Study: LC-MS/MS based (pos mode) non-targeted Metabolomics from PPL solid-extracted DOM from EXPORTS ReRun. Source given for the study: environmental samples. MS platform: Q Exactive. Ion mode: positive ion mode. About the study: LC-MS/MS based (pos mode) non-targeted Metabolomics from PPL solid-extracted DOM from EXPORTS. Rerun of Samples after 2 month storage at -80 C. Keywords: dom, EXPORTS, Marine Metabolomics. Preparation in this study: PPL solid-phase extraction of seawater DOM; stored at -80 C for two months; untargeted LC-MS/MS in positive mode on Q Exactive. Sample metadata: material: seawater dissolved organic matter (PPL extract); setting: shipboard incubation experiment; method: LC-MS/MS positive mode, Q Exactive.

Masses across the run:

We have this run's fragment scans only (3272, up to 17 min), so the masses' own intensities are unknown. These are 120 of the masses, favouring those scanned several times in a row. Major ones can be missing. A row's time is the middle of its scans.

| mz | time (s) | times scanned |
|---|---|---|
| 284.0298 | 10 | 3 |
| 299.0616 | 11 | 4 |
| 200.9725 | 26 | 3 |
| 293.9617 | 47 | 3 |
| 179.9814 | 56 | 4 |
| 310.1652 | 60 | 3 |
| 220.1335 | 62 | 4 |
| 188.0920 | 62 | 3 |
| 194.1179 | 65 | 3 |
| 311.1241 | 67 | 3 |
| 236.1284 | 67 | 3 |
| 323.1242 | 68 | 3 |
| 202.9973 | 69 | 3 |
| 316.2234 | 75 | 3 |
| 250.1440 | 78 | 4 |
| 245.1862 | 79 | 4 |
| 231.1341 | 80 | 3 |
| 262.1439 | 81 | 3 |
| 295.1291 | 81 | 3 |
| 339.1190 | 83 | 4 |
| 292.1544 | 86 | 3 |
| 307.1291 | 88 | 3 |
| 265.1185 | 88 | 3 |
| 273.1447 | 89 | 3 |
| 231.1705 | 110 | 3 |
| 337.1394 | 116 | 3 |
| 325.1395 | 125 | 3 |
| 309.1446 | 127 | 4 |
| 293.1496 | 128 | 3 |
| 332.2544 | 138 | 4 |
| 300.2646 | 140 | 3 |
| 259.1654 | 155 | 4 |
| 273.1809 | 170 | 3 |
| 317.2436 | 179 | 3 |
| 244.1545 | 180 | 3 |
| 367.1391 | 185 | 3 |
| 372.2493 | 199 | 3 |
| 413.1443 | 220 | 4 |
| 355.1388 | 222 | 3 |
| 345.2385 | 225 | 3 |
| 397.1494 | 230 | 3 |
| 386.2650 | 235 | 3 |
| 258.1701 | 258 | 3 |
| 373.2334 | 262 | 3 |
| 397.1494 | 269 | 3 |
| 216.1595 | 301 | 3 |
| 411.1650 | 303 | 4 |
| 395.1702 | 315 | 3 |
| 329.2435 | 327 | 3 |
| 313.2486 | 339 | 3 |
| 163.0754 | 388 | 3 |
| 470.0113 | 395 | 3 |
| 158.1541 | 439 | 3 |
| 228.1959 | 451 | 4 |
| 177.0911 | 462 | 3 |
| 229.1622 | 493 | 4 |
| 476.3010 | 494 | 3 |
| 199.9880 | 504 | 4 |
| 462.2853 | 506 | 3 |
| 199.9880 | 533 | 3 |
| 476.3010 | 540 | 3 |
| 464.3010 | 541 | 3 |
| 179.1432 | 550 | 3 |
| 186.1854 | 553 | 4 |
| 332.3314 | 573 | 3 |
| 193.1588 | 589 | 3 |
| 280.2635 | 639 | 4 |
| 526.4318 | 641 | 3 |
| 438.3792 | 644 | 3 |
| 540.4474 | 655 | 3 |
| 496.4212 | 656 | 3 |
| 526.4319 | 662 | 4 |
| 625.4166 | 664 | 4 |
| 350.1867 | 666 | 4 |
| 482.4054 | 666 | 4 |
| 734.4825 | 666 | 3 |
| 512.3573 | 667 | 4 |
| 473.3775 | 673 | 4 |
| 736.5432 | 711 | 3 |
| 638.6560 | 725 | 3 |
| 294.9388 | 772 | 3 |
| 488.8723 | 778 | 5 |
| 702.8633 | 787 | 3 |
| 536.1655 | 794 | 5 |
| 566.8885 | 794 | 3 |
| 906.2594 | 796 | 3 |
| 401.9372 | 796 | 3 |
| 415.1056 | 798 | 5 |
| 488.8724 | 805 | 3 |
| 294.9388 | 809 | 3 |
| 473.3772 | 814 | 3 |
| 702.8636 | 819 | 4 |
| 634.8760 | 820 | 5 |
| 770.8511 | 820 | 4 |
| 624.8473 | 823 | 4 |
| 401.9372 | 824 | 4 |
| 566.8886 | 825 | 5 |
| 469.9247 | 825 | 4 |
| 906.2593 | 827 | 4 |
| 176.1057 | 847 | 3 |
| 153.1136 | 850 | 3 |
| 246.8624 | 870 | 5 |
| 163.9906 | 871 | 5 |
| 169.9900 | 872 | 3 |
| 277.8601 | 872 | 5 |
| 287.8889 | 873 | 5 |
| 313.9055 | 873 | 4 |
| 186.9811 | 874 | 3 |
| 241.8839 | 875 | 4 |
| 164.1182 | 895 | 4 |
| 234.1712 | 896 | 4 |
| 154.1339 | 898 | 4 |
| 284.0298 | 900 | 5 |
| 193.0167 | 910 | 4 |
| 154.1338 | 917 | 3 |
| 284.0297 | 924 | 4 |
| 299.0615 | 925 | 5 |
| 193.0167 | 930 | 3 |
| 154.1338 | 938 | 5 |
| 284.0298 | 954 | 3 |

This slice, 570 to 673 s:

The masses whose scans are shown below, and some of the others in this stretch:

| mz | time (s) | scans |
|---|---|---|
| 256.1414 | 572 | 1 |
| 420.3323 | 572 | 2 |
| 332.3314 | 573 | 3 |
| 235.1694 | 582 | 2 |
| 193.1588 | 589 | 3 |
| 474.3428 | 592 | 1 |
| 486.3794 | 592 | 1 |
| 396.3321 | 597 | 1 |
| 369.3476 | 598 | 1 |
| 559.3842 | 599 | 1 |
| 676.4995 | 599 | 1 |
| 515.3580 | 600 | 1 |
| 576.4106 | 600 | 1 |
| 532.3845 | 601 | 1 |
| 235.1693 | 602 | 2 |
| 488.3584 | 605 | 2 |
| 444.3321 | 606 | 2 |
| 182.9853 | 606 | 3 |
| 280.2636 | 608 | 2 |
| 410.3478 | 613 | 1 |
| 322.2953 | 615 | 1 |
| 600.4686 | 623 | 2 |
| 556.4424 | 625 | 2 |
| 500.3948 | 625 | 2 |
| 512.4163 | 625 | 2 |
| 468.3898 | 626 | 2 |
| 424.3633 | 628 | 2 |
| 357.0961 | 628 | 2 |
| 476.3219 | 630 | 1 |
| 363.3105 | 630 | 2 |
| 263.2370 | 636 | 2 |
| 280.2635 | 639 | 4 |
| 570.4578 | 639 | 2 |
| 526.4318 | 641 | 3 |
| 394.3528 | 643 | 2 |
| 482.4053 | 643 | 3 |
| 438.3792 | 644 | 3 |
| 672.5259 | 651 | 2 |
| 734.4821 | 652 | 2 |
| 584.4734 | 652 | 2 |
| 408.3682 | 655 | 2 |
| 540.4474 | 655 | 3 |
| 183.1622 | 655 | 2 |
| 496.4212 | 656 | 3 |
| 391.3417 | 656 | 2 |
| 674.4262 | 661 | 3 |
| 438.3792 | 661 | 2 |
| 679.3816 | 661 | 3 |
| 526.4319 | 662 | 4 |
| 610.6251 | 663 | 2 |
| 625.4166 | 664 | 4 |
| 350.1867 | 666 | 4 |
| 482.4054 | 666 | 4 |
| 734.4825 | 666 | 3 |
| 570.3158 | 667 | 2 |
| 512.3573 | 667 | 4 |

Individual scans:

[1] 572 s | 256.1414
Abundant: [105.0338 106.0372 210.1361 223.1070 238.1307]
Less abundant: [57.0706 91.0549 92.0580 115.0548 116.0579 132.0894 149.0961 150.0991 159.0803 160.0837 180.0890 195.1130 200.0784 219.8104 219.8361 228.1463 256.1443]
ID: Ion formula C17H19O2+; adduct and structure open. What was isolated is the M+1 isotope of that ion.

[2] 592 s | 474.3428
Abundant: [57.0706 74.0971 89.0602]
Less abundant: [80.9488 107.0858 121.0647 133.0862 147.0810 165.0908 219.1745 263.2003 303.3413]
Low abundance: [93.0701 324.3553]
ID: Ion formula probably C25H48NO7+. The call may need more than this one scan.
Fragment ions:
  219.1745: C15H23O+
  165.0908: C10H13O2+
  147.0810: C10H11O+
  121.0647: C8H9O+
  107.0858: C8H11+
  93.0701: C7H9+
  57.0706: C4H9+

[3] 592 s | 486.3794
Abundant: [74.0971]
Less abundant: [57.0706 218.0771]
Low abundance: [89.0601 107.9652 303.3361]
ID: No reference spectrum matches. Formula candidates: C27H52NO6+, score 0.63. If C27H52NO6+: assigned product ions: 74.0971 C4H12N+, 57.0706 C4H9+.

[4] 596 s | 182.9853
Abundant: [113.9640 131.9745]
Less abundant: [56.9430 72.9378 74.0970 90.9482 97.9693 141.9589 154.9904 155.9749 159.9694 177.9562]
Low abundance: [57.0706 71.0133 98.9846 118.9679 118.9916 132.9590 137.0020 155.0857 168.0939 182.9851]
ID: Reads as inorganic or metal-containing ion.

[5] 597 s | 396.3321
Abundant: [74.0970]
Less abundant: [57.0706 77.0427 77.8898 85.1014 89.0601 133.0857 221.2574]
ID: Ion formula probably C20H46NO6+. Likely class: Organooxygen compounds.
Fragment ions:
  133.0857: C6H13O3+
  89.0601: C4H9O2+
  85.1014: C6H13+
  57.0706: C4H9+

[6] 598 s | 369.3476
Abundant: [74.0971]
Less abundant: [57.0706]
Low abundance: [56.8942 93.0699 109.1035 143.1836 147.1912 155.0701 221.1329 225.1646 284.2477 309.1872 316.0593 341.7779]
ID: Ion formula C22H45N2O2+; adduct and structure open. This scan alone may not settle the call.
Fragment ions:
  93.0699: C7H9+
  74.0971: C4H12N+
  57.0706: C4H9+

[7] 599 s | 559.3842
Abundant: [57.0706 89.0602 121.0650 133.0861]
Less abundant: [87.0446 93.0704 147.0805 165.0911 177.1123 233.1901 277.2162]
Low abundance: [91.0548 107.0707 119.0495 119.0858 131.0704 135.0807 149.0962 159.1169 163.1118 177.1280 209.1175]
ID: [M+H]+ of C30H54O9, probably Anapoe-X-114, CC(C)(C)CC(C)(C)c1ccc(OCCOCCOCCOCCOCCOCCOCCOCCO)cc1. Likely class: Benzene and substituted derivatives.
Candidates for C30H54O9 [M+H]+, with the chance of each:
  Anapoe-X-114, CC(C)(C)CC(C)(C)c1ccc(OCCOCCOCCOCCOCCOCCOCCOCCO)cc1, p=0.70
  something else, p=0.30
Fragment ions:
  277.2162: C18H29O2+ (piece *CCOCCOc1ccc(C(C)(C)CC(C)(C)C)cc1)
  233.1901: C16H25O+ (piece *CCOc1ccc(C(C)(C)CC(C)(C)C)cc1)
  177.1123: C8H17O4+ (piece *CCOCCOCCOCCO)
  165.0911: C10H13O2+
  149.0962: C10H13O+
  147.0805: C10H11O+
  133.0861: C6H13O3+ (piece *CCOCCOCCO)
  121.0650: C8H9O+
  93.0704: C7H9+
  89.0602: C4H9O2+ (piece *CCOCCO)
  87.0446: C4H7O2+
  57.0706: C4H9+ (piece *C(C)(C)C)

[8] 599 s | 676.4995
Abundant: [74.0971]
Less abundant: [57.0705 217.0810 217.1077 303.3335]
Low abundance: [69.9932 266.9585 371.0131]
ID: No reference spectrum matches. No confident formula. By mass alone: 74.0971 C4H12N+, 57.0705 C4H9+.

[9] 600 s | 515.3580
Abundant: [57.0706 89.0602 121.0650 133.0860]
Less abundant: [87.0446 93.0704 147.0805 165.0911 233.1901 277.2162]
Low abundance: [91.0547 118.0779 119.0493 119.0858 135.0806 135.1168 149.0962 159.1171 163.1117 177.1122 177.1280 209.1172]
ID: [M+H]+ of C28H50O8, probably CC(C)(C)CC(C)(C)c1ccc(OCCOCCOCCOCCOCCOCCOCCO)cc1. Likely class: Benzene and substituted derivatives.
Candidates for C28H50O8 [M+H]+, with the chance of each:
  CC(C)(C)CC(C)(C)c1ccc(OCCOCCOCCOCCOCCOCCOCCO)cc1, p=0.72
  something else, p=0.28
Fragment ions:
  277.2162: C18H29O2+ (piece *CCOCCOc1ccc(C(C)(C)CC(C)(C)C)cc1)
  233.1901: C16H25O+ (piece *CCOc1ccc(C(C)(C)CC(C)(C)C)cc1)
  209.1172: C12H17O3+
  165.0911: C10H13O2+
  149.0962: C10H13O+
  147.0805: C10H11O+
  121.0650: C8H9O+
  93.0704: C7H9+
  87.0446: C4H7O2+
  57.0706: C4H9+ (piece *C(C)(C)C)

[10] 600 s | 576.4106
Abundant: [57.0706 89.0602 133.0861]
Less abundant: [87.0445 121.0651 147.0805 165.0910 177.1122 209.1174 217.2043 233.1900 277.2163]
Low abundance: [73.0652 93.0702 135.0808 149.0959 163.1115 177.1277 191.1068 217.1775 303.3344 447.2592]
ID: Comes out with scan 7, and together they fit one molecule, C30H54O9, as [M+H]+ there and [M+NH4]+ here. Tentatively Anapoe-X-114, CC(C)(C)CC(C)(C)c1ccc(OCCOCCOCCOCCOCCOCCOCCOCCO)cc1 (C30H54O9, [M+NH4]+).
Candidates for C30H54O9 [M+NH4]+, with the chance of each:
  Anapoe-X-114, CC(C)(C)CC(C)(C)c1ccc(OCCOCCOCCOCCOCCOCCOCCOCCO)cc1, p=0.53
  CCCCCCCCc1ccc(OCCOCCOCCOCCOCCOCCOCCOCCO)cc1, p=0.11
  something else, p=0.36
Fragment ions:
  277.2163: C18H29O2+
  233.1900: C16H25O+
  209.1174: C12H17O3+
  177.1122: C8H17O4+
  165.0910: C10H13O2+
  147.0805: C10H11O+
  133.0861: C6H13O3+
  121.0651: C8H9O+
  89.0602: C4H9O2+
  87.0445: C4H7O2+
  57.0706: C4H9+

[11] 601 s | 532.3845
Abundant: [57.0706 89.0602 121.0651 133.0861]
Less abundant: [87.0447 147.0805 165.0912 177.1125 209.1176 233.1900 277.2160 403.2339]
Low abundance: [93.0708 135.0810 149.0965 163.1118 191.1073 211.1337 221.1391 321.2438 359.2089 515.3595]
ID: Comes out with scan 9, and together they fit one molecule, C28H50O8, as [M+H]+ there and [M+NH4]+ here. [M+NH4]+ of C28H50O8, probably CC(C)(C)CC(C)(C)c1ccc(OCCOCCOCCOCCOCCOCCOCCO)cc1.
Candidates for C28H50O8 [M+NH4]+, with the chance of each:
  CC(C)(C)CC(C)(C)c1ccc(OCCOCCOCCOCCOCCOCCOCCO)cc1, p=0.78
  something else, p=0.22
Fragment ions:
  403.2339: C20H35O8+ (piece *c1ccc(OCCOCCOCCOCCOCCOCCOCCO)cc1)
  233.1900: C16H25O+ (piece *CCOc1ccc(C(C)(C)CC(C)(C)C)cc1)
  209.1176: C12H17O3+
  165.0912: C10H13O2+
  149.0965: C10H13O+
  147.0805: C10H11O+
  121.0651: C8H9O+
  87.0447: C4H7O2+
  57.0706: C4H9+ (piece *C(C)(C)C)

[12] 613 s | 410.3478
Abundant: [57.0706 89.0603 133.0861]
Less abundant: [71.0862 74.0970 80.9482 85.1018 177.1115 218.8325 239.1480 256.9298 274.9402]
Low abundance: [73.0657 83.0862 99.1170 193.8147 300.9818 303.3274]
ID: [M+NH4]+ of C21H44O6; a weak lead is 2-[2-[2-[2-(2-undecoxyethoxy)ethoxy]ethoxy]ethoxy]ethanol, CCCCCCCCCCCOCCOCCOCCOCCOCCO or something close to it. Likely class: Organooxygen compounds.
Fragment ions:
  85.1018: C6H13+
  83.0862: C6H11+
  71.0862: C5H11+
  57.0706: C4H9+

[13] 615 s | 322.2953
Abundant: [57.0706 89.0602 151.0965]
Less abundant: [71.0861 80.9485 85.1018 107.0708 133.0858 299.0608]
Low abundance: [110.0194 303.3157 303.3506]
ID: [M+NH4]+ of C17H36O4; probably 2-[2-(2-undecoxyethoxy)ethoxy]ethanol, CCCCCCCCCCCOCCOCCOCCO or a near isomer. Likely class: Organooxygen compounds.
Fragment ions:
  151.0965: C6H15O4+
  107.0708: C4H11O3+
  85.1018: C6H13+
  71.0861: C5H11+
  57.0706: C4H9+

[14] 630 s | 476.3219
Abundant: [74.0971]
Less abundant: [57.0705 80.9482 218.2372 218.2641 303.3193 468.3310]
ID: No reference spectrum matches. Formula candidates: C24H46NO8+, score 0.26. By mass alone: 74.0971 C4H12N+, 57.0705 C4H9+.

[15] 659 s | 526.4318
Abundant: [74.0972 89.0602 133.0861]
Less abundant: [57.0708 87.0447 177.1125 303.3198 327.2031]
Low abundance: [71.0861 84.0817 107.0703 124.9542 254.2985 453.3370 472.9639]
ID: Ion formula probably C27H60NO8+. Likely class: Organooxygen compounds.
Fragment ions:
  327.2031: C14H31O8+
  87.0447: C4H7O2+
  57.0708: C4H9+

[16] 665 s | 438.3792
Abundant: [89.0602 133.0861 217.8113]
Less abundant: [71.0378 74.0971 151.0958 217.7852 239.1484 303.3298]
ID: Ion formula probably C23H52NO6+. The call may need more than this one scan.

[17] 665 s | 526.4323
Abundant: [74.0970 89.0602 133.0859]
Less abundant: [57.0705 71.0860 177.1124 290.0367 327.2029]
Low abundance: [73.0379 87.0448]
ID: Ion formula probably C27H60NO8+. Likely class: Organooxygen compounds.
Fragment ions:
  327.2029: C14H31O8+
  87.0448: C4H7O2+
  71.0860: C5H11+
  57.0705: C4H9+

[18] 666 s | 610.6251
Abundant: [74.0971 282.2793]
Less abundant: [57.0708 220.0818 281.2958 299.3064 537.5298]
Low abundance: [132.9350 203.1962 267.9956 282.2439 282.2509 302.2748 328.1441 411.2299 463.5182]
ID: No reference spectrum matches. Formula candidates: C38H80N3O2+, score 0.68. Top candidate: [M+H]+ of C38H79N3O2. If C38H80N3O2+: peaks explained: 299.3064 C18H39N2O+, 282.2793 C18H36NO+, 282.2439 C17H32NO2+, 281.2958 C18H37N2+, 74.0971 C4H12N+, 57.0708 C4H9+.

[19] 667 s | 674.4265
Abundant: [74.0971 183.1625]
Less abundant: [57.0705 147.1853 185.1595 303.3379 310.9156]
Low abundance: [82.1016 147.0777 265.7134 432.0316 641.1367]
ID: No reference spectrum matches. Formula candidates: C38H60NO9+, score 0.47. By mass alone: 74.0971 C4H12N+, 57.0705 C4H9+.

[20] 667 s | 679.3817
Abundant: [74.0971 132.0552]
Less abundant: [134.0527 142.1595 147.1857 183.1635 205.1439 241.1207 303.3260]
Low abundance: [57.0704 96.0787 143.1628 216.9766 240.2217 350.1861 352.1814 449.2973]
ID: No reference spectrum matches. No confident formula. By mass alone: 142.1595 C9H20N+, 74.0971 C4H12N+.

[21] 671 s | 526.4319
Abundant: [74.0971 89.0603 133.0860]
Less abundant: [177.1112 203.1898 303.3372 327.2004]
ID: Ion formula probably C27H60NO8+.

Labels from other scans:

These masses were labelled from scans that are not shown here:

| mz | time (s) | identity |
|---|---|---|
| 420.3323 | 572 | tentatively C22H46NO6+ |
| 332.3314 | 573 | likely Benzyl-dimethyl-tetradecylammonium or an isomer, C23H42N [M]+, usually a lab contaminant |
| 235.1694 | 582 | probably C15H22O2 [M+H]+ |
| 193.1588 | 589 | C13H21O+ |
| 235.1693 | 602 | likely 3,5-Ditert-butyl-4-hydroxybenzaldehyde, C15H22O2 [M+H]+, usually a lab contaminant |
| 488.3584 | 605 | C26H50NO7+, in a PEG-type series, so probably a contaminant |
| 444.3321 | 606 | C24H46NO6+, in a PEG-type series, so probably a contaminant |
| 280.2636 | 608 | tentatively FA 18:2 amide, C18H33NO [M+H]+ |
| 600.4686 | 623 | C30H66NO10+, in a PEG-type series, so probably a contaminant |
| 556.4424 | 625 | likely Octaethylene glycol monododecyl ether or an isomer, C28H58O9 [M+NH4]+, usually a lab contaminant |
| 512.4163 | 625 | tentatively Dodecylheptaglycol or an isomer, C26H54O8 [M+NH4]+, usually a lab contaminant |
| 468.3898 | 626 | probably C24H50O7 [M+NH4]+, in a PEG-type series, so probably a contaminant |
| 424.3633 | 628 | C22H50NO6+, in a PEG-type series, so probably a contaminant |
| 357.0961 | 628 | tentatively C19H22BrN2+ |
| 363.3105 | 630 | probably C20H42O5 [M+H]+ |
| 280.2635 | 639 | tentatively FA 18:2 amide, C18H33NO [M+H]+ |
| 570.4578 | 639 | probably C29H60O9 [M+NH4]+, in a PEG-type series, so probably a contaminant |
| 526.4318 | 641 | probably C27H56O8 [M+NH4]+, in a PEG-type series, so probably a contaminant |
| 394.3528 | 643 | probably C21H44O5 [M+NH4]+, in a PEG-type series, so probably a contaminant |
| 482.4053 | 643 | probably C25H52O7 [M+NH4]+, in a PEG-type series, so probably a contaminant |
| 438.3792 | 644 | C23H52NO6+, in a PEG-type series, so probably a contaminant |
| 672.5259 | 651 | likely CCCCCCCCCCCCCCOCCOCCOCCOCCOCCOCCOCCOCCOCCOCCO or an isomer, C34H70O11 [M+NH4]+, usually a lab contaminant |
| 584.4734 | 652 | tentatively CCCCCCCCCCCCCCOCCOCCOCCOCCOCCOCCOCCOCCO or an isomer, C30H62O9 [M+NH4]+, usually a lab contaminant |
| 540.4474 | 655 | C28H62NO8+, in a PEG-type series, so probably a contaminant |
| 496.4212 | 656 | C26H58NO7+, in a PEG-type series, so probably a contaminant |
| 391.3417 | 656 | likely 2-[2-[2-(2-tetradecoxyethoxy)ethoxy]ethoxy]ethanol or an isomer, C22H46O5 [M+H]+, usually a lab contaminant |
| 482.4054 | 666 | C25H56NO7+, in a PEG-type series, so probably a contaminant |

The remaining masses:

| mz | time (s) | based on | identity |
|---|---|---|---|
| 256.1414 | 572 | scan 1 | perhaps an isotope peak of C17H19O2+ |
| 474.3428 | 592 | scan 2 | tentatively C25H48NO7+ |
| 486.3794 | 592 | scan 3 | unassigned |
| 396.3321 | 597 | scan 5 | tentatively C20H46NO6+ |
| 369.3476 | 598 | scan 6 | probably C22H45N2O2+ |
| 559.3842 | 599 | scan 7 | likely Anapoe-X-114, C30H54O9 [M+H]+, usually a lab contaminant |
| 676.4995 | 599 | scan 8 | unassigned |
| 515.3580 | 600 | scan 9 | likely CC(C)(C)CC(C)(C)c1ccc(OCCOCCOCCOCCOCCOCCOCCO)cc1, C28H50O8 [M+H]+, usually a lab contaminant |
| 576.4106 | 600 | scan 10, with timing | probably [M+NH4]+ of the molecule that gives 559.3842 (likely Anapoe-X-114), usually a lab contaminant |
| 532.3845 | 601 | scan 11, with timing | probably [M+NH4]+ of the molecule that gives 515.3580 (C28H50O8), usually a lab contaminant |
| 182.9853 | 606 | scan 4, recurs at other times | probably an inorganic or metal-containing ion (perhaps background, or a peak's tail) |
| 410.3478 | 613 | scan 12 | tentatively 2-[2-[2-[2-(2-undecoxyethoxy)ethoxy]ethoxy]ethoxy]ethanol or an isomer, C21H44O6 [M+NH4]+, usually a lab contaminant |
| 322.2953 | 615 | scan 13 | likely 2-[2-(2-undecoxyethoxy)ethoxy]ethanol or an isomer, C17H36O4 [M+NH4]+, usually a lab contaminant |
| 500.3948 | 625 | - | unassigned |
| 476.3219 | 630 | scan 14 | unassigned |
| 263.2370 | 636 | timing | probably [M+H-NH3]+ of the molecule that gives 280.2635 (tentatively FA 18:2 amide) |
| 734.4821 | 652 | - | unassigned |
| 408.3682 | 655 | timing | probably [M+NH4]+ of the molecule that gives 391.3417 (C22H46O5), usually a lab contaminant |
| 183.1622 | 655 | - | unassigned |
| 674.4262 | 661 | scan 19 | unassigned |
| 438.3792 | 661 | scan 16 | tentatively C23H52NO6+, in a PEG-type series, so probably a contaminant |
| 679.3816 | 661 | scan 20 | unassigned |
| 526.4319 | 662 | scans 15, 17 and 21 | tentatively C27H60NO8+, in a PEG-type series, so probably a contaminant |
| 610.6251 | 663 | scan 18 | unassigned |
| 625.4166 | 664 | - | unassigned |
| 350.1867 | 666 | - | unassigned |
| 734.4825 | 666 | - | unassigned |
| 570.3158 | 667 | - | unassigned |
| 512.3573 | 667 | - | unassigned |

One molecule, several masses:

- At 599 s, 2 masses probably come from one molecule, likely Anapoe-X-114 (C30H54O9), usually a lab contaminant: 559.3842 [M+H]+ and 576.4106 [M+NH4]+.
- At 600 s, 2 masses probably come from one molecule, likely CC(C)(C)CC(C)(C)c1ccc(OCCOCCOCCOCCOCCOCCOCCO)cc1 (C28H50O8), usually a lab contaminant: 515.3580 [M+H]+ and 532.3845 [M+NH4]+.
- At 639 s, 2 masses probably come from one molecule, tentatively FA 18:2 amide (C18H33NO): 280.2635 [M+H]+ and 263.2370 [M+H-NH3]+.
- At 656 s, 2 masses probably come from one molecule, likely 2-[2-[2-(2-tetradecoxyethoxy)ethoxy]ethoxy]ethanol or an isomer (C22H46O5), usually a lab contaminant: 391.3417 [M+H]+ and 408.3682 [M+NH4]+.